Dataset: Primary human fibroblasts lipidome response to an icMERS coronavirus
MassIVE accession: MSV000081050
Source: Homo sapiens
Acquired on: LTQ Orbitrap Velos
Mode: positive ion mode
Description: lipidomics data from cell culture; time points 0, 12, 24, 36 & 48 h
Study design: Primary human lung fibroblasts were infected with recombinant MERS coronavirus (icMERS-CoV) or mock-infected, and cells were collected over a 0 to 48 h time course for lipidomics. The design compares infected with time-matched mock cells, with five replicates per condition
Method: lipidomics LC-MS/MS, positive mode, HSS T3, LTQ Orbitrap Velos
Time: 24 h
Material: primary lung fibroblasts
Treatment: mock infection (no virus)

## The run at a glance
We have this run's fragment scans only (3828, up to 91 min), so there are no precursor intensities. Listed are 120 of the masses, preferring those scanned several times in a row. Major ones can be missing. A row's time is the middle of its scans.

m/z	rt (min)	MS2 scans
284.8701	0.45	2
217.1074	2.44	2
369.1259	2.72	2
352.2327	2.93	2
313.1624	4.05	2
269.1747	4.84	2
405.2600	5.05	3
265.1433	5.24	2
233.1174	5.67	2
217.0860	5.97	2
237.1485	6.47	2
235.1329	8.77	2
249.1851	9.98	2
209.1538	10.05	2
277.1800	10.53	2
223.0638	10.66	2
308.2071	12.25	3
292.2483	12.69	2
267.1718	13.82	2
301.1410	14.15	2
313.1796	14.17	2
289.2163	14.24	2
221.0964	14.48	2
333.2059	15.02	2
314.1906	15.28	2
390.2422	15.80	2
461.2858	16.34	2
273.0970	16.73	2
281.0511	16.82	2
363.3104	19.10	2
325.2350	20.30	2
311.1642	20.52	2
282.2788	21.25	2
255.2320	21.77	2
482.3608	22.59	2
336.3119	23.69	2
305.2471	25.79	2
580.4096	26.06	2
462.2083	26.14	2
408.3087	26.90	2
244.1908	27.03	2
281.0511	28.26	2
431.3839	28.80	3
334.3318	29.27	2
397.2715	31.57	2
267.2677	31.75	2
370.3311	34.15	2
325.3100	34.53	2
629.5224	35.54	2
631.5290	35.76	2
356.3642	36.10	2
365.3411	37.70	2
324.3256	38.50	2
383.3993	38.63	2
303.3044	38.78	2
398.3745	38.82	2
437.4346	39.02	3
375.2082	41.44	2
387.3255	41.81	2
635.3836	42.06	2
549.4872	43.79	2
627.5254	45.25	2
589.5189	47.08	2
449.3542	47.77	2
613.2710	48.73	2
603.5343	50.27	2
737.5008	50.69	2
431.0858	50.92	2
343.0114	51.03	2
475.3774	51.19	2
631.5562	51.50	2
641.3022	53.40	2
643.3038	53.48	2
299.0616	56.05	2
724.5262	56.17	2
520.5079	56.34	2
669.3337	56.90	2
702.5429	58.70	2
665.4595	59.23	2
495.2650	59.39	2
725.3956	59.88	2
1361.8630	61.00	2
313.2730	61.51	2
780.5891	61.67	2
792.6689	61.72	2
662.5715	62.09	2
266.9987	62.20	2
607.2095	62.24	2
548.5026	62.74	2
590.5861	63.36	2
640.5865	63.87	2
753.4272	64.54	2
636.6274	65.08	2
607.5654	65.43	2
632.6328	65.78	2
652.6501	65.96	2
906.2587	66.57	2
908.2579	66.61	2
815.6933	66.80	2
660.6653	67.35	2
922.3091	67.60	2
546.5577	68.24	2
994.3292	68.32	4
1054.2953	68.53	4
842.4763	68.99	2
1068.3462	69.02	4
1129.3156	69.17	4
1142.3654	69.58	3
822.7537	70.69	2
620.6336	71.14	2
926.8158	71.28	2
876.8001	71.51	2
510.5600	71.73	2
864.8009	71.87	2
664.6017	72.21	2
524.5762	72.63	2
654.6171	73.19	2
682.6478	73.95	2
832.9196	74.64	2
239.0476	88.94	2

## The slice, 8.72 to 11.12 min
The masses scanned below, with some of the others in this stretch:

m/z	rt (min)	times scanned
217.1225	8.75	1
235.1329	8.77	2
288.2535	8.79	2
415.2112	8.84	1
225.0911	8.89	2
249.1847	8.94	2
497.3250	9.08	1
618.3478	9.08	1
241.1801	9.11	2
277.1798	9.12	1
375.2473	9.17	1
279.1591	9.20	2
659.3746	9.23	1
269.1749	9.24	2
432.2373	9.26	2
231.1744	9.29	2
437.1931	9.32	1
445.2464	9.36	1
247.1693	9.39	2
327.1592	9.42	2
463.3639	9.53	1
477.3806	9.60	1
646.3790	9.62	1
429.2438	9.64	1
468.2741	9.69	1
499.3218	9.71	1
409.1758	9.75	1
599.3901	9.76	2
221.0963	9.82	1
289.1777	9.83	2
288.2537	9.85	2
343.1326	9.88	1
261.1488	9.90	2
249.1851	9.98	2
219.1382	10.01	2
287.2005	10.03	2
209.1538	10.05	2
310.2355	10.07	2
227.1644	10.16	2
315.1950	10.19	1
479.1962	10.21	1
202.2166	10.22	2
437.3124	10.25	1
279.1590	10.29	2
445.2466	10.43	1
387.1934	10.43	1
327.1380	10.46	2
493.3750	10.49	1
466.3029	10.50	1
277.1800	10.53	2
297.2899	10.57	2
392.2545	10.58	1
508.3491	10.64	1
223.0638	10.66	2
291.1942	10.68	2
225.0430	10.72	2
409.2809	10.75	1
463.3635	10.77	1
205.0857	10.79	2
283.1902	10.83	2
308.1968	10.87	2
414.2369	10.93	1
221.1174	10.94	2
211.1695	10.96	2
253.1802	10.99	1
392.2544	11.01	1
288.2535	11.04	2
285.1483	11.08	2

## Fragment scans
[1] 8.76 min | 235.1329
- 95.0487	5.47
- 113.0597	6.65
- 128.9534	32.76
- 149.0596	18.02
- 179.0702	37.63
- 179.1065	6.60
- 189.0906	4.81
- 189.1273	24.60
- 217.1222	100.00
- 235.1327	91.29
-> Assigned product ions: 217.1222 C14H17O2+, 179.0702 C10H11O3+. C14H19O3+; most likely C14H18O3 as [M+H]+. No structure assigned.
Candidates for C14H18O3 [M+H]+, with the chance of each: CCOc1ccc(C2(C(=O)O)CC2(C)C)cc1, p=6%; 3-(4-ethoxyphenyl)-4-methylpent-2-enoic acid, CCOc1ccc(C(=CC(=O)O)C(C)C)cc1, p=4%; other, p=90%

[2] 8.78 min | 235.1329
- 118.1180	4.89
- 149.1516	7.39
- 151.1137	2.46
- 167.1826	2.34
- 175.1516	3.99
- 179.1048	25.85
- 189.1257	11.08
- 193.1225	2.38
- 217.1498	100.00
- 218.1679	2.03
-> Ion formula C14H19O3+; adduct and structure open. A better scan would help confirm this. Some main peaks are unassigned, so the spectrum may be mixed.

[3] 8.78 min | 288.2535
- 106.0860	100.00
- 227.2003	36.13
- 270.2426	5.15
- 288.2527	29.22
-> [M+H]+ of C16H33NO3; a weak lead is Lauryl diethanolamide, CCCCCCCCCCCC(=O)N(CCO)CCO or something close to it. Class: Fatty Acyls.

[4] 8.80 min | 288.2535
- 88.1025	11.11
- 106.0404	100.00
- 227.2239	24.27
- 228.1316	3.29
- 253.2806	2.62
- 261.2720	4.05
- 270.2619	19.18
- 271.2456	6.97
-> Ion formula C16H34NO3+; adduct and structure open. A better scan would help confirm this.

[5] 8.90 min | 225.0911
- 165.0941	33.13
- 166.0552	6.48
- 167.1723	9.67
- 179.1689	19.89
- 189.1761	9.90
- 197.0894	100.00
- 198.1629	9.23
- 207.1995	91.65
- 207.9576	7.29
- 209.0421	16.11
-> Ion formula C15H13O2+; adduct and structure open. A better scan would help confirm this. Some main peaks are unassigned, so the spectrum may be mixed.

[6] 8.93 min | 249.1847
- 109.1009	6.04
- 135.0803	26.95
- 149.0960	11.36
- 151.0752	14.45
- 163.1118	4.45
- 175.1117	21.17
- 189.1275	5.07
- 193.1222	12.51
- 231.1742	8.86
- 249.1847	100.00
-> Fragments: 231.1742 C16H23O+, 193.1222 C12H17O2+, 175.1117 C12H15O+, 151.0752 C9H11O2+, 149.0960 C10H13O+, 135.0803 C9H11O+. Ion formula C16H25O2+; adduct and structure open.

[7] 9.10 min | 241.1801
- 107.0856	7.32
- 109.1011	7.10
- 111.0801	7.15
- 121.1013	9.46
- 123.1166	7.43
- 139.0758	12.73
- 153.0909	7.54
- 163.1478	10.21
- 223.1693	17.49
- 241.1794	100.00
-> Assigned product ions: 223.1693 C14H23O2+, 163.1478 C12H19+, 153.0909 C9H13O2+, 139.0758 C8H11O2+, 123.1166 C9H15+, 121.1013 C9H13+. Ion formula C14H25O3+; adduct and structure open.

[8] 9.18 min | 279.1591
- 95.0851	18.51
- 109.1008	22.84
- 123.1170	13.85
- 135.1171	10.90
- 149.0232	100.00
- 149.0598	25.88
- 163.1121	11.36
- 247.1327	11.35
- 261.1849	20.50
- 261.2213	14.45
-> Precursor loses CH4O to 247.1327. Peaks explained: 163.1121 C11H15O+, 149.0598 C9H9O2+, 149.0232 C8H5O3+, 123.1170 C9H15+, 109.1008 C8H13+, 95.0851 C7H11+. C16H23O4+; most likely C16H22O4 as [M+H]+. No structure assigned. Class: Benzene and substituted derivatives.
Candidates for C16H22O4 [M+H]+, with the chance of each: Dibutyl phthalate, CCCCOC(=O)c1ccccc1C(=O)OCCCC, p=14%; Diisobutyl phthalate, CC(C)COC(=O)c1ccccc1C(=O)OCC(C)C, p=4%; Octyl hydrogen phthalate, CCCCCCCCOC(=O)c1ccccc1C(=O)O, p=3%; other, p=79%

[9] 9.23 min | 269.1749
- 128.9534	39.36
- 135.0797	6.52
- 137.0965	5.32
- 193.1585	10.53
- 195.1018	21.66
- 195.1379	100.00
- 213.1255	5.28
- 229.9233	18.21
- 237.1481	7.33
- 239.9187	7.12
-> Tentative composition C15H25O4+. The call may need more than this one scan.

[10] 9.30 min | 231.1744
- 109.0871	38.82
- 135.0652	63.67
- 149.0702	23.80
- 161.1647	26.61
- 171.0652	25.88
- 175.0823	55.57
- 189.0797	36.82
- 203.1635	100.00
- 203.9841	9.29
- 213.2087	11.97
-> Ion formula C16H23O+; adduct and structure open. A better scan would help confirm this. Some main peaks are unassigned, so the spectrum may be mixed.

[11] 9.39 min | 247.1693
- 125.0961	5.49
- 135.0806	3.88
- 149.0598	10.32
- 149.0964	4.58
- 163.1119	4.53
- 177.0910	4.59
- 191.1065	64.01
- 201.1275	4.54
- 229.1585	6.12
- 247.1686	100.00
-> Assigned ions: 229.1585 C16H21O+, 191.1065 C12H15O2+, 149.0598 C9H9O2+. Ion formula C16H23O2+; adduct and structure open.

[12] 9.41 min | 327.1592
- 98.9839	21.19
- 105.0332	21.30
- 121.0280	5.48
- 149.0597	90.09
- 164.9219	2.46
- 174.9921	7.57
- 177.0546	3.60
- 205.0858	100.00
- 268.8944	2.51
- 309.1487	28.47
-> Peaks explained: 309.1487 C20H21O3+, 205.0858 C12H13O3+, 149.0597 C9H9O2+. Ion formula C20H23O4+; adduct and structure open. Class: Organooxygen compounds.

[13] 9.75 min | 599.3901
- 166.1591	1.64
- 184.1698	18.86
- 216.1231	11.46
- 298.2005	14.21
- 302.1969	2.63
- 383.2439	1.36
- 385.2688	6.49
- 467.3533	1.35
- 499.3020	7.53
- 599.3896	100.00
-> By mass alone: 166.1591 C11H20N+. Candidate ion formulas, none certain: C31H55N2O9+, score 0.16.

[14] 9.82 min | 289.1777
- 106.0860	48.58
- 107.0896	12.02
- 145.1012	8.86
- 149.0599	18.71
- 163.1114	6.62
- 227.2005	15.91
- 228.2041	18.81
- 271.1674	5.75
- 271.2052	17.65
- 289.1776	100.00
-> Precursor loses H2O to 271.1674.

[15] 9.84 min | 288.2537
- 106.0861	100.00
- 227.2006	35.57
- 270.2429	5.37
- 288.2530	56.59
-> Fragment formulas: 270.2429 C16H32NO2+, 227.2006 C14H27O2+, 106.0861 C4H12NO2+. [M+H]+ of C16H33NO3; a weak lead is Lauryl diethanolamide, CCCCCCCCCCCC(=O)N(CCO)CCO or something close to it.

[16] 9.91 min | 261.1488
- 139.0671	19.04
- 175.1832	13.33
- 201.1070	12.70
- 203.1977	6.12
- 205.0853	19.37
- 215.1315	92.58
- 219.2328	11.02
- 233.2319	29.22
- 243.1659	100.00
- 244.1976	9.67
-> Precursor loses C4H8 to 205.0853. Ion formula C16H21O3+; adduct and structure open. A better scan would help confirm this. Some main peaks are unassigned, so the spectrum may be mixed.

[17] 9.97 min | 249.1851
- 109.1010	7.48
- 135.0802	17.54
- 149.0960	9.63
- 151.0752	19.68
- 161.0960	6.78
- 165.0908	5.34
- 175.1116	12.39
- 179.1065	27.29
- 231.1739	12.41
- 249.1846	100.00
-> Assigned product ions: 179.1065 C11H15O2+, 151.0752 C9H11O2+. C16H25O2+; most likely C16H24O2 as [M+H]+. No structure assigned.

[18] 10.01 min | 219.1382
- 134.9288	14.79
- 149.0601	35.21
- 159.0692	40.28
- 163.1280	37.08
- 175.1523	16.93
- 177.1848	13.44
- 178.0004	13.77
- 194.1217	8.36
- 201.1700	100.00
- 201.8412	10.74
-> Ion formula C14H19O2+; adduct and structure open. A better scan would help confirm this. Some main peaks are unassigned, so the spectrum may be mixed.

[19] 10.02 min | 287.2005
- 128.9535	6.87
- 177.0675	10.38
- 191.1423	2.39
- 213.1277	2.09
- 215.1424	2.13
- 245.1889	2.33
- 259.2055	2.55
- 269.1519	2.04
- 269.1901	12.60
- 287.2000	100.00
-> Precursor loses H2O to 269.1901, CO to 259.2055, C2H2O to 245.1889. Assigned ions: 269.1901 C19H25O+, 259.2055 C18H27O+, 245.1889 C17H25O+, 215.1424 C15H19O+, 213.1277 C15H17O+, 191.1423 C13H19O+. Tentative composition C19H27O2+.
Candidates for C19H26O2 [M+H]+, with the chance of each: Methyldienolone, CC1(O)CCC2C3CCC4=CC(=O)CCC4=C3CCC21C, p=5%; Ethyldienolone, CCC1(O)CCC2C3CCC4=CC(=O)CCC4=C3CCC21, p=4%; androst-5-ene-3,17-dione, CC12CCC3C(CC=C4CC(=O)CCC43C)C1CCC2=O, p=3%; other, p=88%

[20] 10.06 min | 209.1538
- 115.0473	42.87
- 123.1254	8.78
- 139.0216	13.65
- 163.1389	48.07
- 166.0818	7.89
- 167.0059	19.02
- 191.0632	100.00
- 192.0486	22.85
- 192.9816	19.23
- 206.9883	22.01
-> Ion formula C13H21O2+; adduct and structure open. A better scan would help confirm this. Some main peaks are unassigned, so the spectrum may be mixed.

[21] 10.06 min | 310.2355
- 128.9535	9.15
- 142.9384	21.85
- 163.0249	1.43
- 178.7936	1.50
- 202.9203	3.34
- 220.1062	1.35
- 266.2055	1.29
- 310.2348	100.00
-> Ion formula C16H33NNaO3+; adduct and structure open. This ion alone may not settle the call.

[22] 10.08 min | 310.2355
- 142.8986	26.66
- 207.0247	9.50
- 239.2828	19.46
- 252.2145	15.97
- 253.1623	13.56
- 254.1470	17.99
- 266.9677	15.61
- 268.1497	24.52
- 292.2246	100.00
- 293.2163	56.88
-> Precursor loses H2O to 292.2246. Tentative composition C16H33NNaO3+. This ion alone may not settle the call. Some main peaks are unassigned, so the spectrum may be mixed.

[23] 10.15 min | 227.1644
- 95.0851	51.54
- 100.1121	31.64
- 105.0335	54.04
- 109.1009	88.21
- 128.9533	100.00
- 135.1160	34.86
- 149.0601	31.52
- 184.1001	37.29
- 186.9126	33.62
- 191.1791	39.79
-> Ion formula C13H23O3+; adduct and structure open. A better scan would help confirm this.

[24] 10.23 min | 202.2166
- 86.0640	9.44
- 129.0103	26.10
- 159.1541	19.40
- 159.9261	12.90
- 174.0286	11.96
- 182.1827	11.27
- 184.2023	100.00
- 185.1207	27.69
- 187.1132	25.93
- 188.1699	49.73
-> Tentative composition C12H28NO+. Some main peaks are unassigned, so the spectrum may be mixed.

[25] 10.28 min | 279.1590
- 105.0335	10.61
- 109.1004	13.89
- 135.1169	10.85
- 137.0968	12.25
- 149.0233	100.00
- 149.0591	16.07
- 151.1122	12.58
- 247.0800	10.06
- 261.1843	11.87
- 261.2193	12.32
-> Peaks explained: 149.0591 C9H9O2+, 149.0233 C8H5O3+. C16H23O4+; most likely C16H22O4 as [M+H]+. No structure assigned. Class: Benzene and substituted derivatives.
Candidates for C16H22O4 [M+H]+, with the chance of each: Dibutyl phthalate, CCCCOC(=O)c1ccccc1C(=O)OCCCC, p=19%; 2-O-butan-2-yl 1-O-butyl benzene-1,2-dicarboxylate, CCCCOC(=O)c1ccccc1C(=O)OC(C)CC, p=5%; Octyl hydrogen phthalate, CCCCCCCCOC(=O)c1ccccc1C(=O)O, p=4%; Butyl isobutyl phthalate, CCCCOC(=O)c1ccccc1C(=O)OCC(C)C, p=3%; other, p=69%

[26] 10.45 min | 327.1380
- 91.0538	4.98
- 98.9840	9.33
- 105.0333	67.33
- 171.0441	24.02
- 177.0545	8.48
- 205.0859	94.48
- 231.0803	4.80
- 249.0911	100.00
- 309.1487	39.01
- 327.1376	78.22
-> Precursor loses C6H6 to 249.0911. C23H19O2+; most likely C23H18O2 as [M+H]+. No structure assigned. A better scan would help confirm this.
Candidates for C23H18O2 [M+H]+, with the chance of each: (2,5-diphenyl-2,3-dihydrofuran-4-yl)-phenylmethanone, O=C(C1=C(c2ccccc2)OC(c2ccccc2)C1)c1ccccc1, p=8%; (2-benzoyl-3-phenylcyclopropyl)-phenylmethanone, O=C(c1ccccc1)C1C(C(=O)c2ccccc2)C1c1ccccc1, p=7%; (1-benzoyl-2-phenylcyclopropyl)-phenylmethanone, O=C(c1ccccc1)C1(C(=O)c2ccccc2)CC1c1ccccc1, p=4%; other, p=81%

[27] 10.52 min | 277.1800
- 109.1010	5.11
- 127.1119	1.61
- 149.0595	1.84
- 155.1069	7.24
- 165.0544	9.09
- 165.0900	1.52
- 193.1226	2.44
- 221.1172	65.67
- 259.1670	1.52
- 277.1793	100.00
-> Assigned ions: 221.1172 C13H17O3+, 165.0544 C9H9O3+. Ion formula C17H25O3+; adduct and structure open.

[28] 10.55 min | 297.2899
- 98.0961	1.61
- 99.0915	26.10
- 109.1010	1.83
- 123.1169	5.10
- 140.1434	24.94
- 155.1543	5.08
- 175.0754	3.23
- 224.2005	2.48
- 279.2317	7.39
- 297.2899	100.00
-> Assigned ions: 224.2005 C14H26NO+, 155.1543 C9H19N2+, 140.1434 C9H18N+, 123.1169 C9H15+, 109.1010 C8H13+, 99.0915 C5H11N2+. C18H37N2O+; most likely C18H36N2O as [M+H]+. No structure assigned.
Candidates for C18H36N2O [M+H]+, with the chance of each: N-(2,2,6,6-tetramethylpiperidin-4-yl)nonanamide, CCCCCCCCC(=O)NC1CC(C)(C)NC(C)(C)C1, p=16%; CC1(C)CC(OC2CC(C)(C)NC(C)(C)C2)CC(C)(C)N1, p=14%; CC1(C)CCCC(C)(C)N1N1C(C)(C)CC(O)CC1(C)C, p=10%; other, p=60%

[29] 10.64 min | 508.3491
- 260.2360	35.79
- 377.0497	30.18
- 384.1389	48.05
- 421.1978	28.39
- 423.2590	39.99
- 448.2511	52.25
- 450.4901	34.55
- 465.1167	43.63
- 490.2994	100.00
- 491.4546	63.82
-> No confident match or formula.

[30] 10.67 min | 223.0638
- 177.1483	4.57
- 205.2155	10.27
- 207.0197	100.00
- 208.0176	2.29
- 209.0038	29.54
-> Reads as siloxane background ion. A better scan would help confirm this.

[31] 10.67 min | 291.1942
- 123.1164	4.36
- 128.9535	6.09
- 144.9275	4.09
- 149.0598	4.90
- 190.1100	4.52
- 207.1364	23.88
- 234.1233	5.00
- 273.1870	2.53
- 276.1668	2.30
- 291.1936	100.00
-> Tentative composition C18H27O3+. A better scan would help confirm this.

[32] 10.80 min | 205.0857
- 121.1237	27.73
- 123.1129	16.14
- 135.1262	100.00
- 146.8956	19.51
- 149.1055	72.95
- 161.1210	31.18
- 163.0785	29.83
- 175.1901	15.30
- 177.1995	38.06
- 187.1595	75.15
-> Tentative composition C12H13O3+. A better scan would help confirm this. Some main peaks are unassigned, so the spectrum may be mixed.

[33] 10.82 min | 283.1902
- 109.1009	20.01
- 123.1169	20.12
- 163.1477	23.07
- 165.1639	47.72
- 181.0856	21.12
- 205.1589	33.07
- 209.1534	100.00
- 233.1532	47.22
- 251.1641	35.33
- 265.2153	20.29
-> Assigned product ions: 251.1641 C15H23O3+, 233.1532 C15H21O2+, 209.1534 C13H21O2+, 165.1639 C12H21+. C16H27O4+; most likely C16H26O4 as [M+H]+. No structure assigned.

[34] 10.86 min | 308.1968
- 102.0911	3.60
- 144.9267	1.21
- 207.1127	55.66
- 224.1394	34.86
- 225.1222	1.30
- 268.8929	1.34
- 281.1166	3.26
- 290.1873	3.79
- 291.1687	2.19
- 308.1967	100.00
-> Assigned product ions: 290.1873 C16H24N3O2+, 224.1394 C11H18N3O2+, 207.1127 C11H15N2O2+, 102.0911 C5H12NO+. C16H26N3O3+; most likely C16H25N3O3 as [M+H]+. No structure assigned.

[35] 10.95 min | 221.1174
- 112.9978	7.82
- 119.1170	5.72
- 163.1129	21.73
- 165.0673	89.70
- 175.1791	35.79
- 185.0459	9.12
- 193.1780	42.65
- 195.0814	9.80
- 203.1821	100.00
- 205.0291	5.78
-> Ion formula C13H17O3+; adduct and structure open. A better scan would help confirm this. Some main peaks are unassigned, so the spectrum may be mixed.

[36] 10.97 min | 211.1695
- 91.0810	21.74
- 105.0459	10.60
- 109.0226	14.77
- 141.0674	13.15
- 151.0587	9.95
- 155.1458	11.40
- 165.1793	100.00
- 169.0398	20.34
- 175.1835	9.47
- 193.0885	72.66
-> Ion formula C13H23O2+; adduct and structure open. A better scan would help confirm this. Some main peaks are unassigned, so the spectrum may be mixed.

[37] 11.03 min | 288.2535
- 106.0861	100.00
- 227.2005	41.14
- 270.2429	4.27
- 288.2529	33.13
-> Fragment formulas: 270.2429 C16H32NO2+, 227.2005 C14H27O2+, 106.0861 C4H12NO2+. [M+H]+ of C16H33NO3; a weak lead is Lauryl diethanolamide, CCCCCCCCCCCC(=O)N(CCO)CCO or something close to it. Class: Fatty Acyls.

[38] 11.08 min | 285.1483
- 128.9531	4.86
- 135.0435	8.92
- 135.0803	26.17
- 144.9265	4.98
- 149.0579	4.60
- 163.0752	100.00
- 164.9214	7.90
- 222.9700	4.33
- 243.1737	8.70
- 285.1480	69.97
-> Assigned ions: 163.0752 C10H11O2+, 135.0803 C9H11O+, 135.0435 C8H7O2+. C18H21O3+; most likely C18H20O3 as [M+H]+. No structure assigned.

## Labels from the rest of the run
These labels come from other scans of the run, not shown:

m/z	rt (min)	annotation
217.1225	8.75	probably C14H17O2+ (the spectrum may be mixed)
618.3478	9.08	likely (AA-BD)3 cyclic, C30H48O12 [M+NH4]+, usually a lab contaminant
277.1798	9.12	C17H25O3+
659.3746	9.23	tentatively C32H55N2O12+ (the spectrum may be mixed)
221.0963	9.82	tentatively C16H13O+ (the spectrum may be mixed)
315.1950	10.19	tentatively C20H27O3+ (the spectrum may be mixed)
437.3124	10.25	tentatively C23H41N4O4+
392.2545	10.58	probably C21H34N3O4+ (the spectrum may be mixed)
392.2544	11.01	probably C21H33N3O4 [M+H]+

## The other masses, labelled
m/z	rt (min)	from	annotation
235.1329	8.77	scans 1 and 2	probably C14H18O3 [M+H]+
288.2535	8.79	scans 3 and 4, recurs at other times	tentatively Lauryl diethanolamide or an isomer, C16H33NO3 [M+H]+, usually a lab contaminant (perhaps background, or a peak's tail)
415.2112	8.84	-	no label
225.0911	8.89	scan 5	probably C15H13O2+ (the spectrum may be mixed)
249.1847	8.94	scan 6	C16H25O2+
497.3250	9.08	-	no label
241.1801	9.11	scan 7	C14H25O3+
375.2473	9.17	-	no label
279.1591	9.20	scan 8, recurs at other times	probably C16H22O4 [M+H]+ (perhaps background, or a peak's tail)
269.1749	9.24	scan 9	tentatively C15H25O4+
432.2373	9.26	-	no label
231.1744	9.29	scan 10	probably C16H23O+ (the spectrum may be mixed)
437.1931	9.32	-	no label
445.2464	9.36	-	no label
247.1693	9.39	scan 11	C16H23O2+
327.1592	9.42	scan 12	C20H23O4+
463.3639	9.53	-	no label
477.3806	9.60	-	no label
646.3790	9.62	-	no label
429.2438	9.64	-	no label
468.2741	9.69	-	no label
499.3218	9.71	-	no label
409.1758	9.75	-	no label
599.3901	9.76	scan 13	no label
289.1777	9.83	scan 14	no label
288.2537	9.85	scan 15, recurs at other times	tentatively Lauryl diethanolamide or an isomer, C16H33NO3 [M+H]+, usually a lab contaminant (perhaps background, or a peak's tail)
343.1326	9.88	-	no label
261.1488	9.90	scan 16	probably C16H21O3+ (the spectrum may be mixed)
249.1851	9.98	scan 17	probably C16H24O2 [M+H]+
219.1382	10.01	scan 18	probably C14H19O2+ (the spectrum may be mixed)
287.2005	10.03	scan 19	tentatively C19H27O2+
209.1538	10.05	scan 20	probably C13H21O2+ (the spectrum may be mixed)
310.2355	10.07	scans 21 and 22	probably C16H33NNaO3+
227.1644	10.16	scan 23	probably C13H23O3+
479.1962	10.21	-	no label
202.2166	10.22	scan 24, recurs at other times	tentatively C12H28NO+ (the spectrum may be mixed) (perhaps background, or a peak's tail)
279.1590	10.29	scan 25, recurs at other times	probably C16H22O4 [M+H]+ (perhaps background, or a peak's tail)
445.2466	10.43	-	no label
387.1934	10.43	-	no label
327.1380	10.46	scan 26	probably C23H18O2 [M+H]+
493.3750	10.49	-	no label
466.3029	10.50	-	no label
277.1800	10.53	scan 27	C17H25O3+
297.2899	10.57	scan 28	probably C18H36N2O [M+H]+
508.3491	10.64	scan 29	no label
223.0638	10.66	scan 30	probably a siloxane background ion
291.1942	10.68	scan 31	tentatively C18H27O3+
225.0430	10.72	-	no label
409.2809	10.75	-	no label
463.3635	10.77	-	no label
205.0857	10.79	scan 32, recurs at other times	tentatively C12H13O3+ (the spectrum may be mixed) (perhaps background, or a peak's tail)
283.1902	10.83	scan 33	probably C16H26O4 [M+H]+
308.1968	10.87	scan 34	probably C16H25N3O3 [M+H]+
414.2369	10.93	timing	probably [M+Na]+ of the molecule that gives 392.2544 (C21H33N3O4)
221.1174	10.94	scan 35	probably C13H17O3+ (the spectrum may be mixed)
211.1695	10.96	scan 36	probably C13H23O2+ (the spectrum may be mixed)
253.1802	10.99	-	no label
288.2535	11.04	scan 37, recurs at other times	tentatively Lauryl diethanolamide or an isomer, C16H33NO3 [M+H]+, usually a lab contaminant (perhaps background, or a peak's tail)
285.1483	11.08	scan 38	probably C18H20O3 [M+H]+

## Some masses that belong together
- At 11.01 min, 2 masses probably come from one molecule, C21H33N3O4: 392.2544 [M+H]+ and 414.2369 [M+Na]+.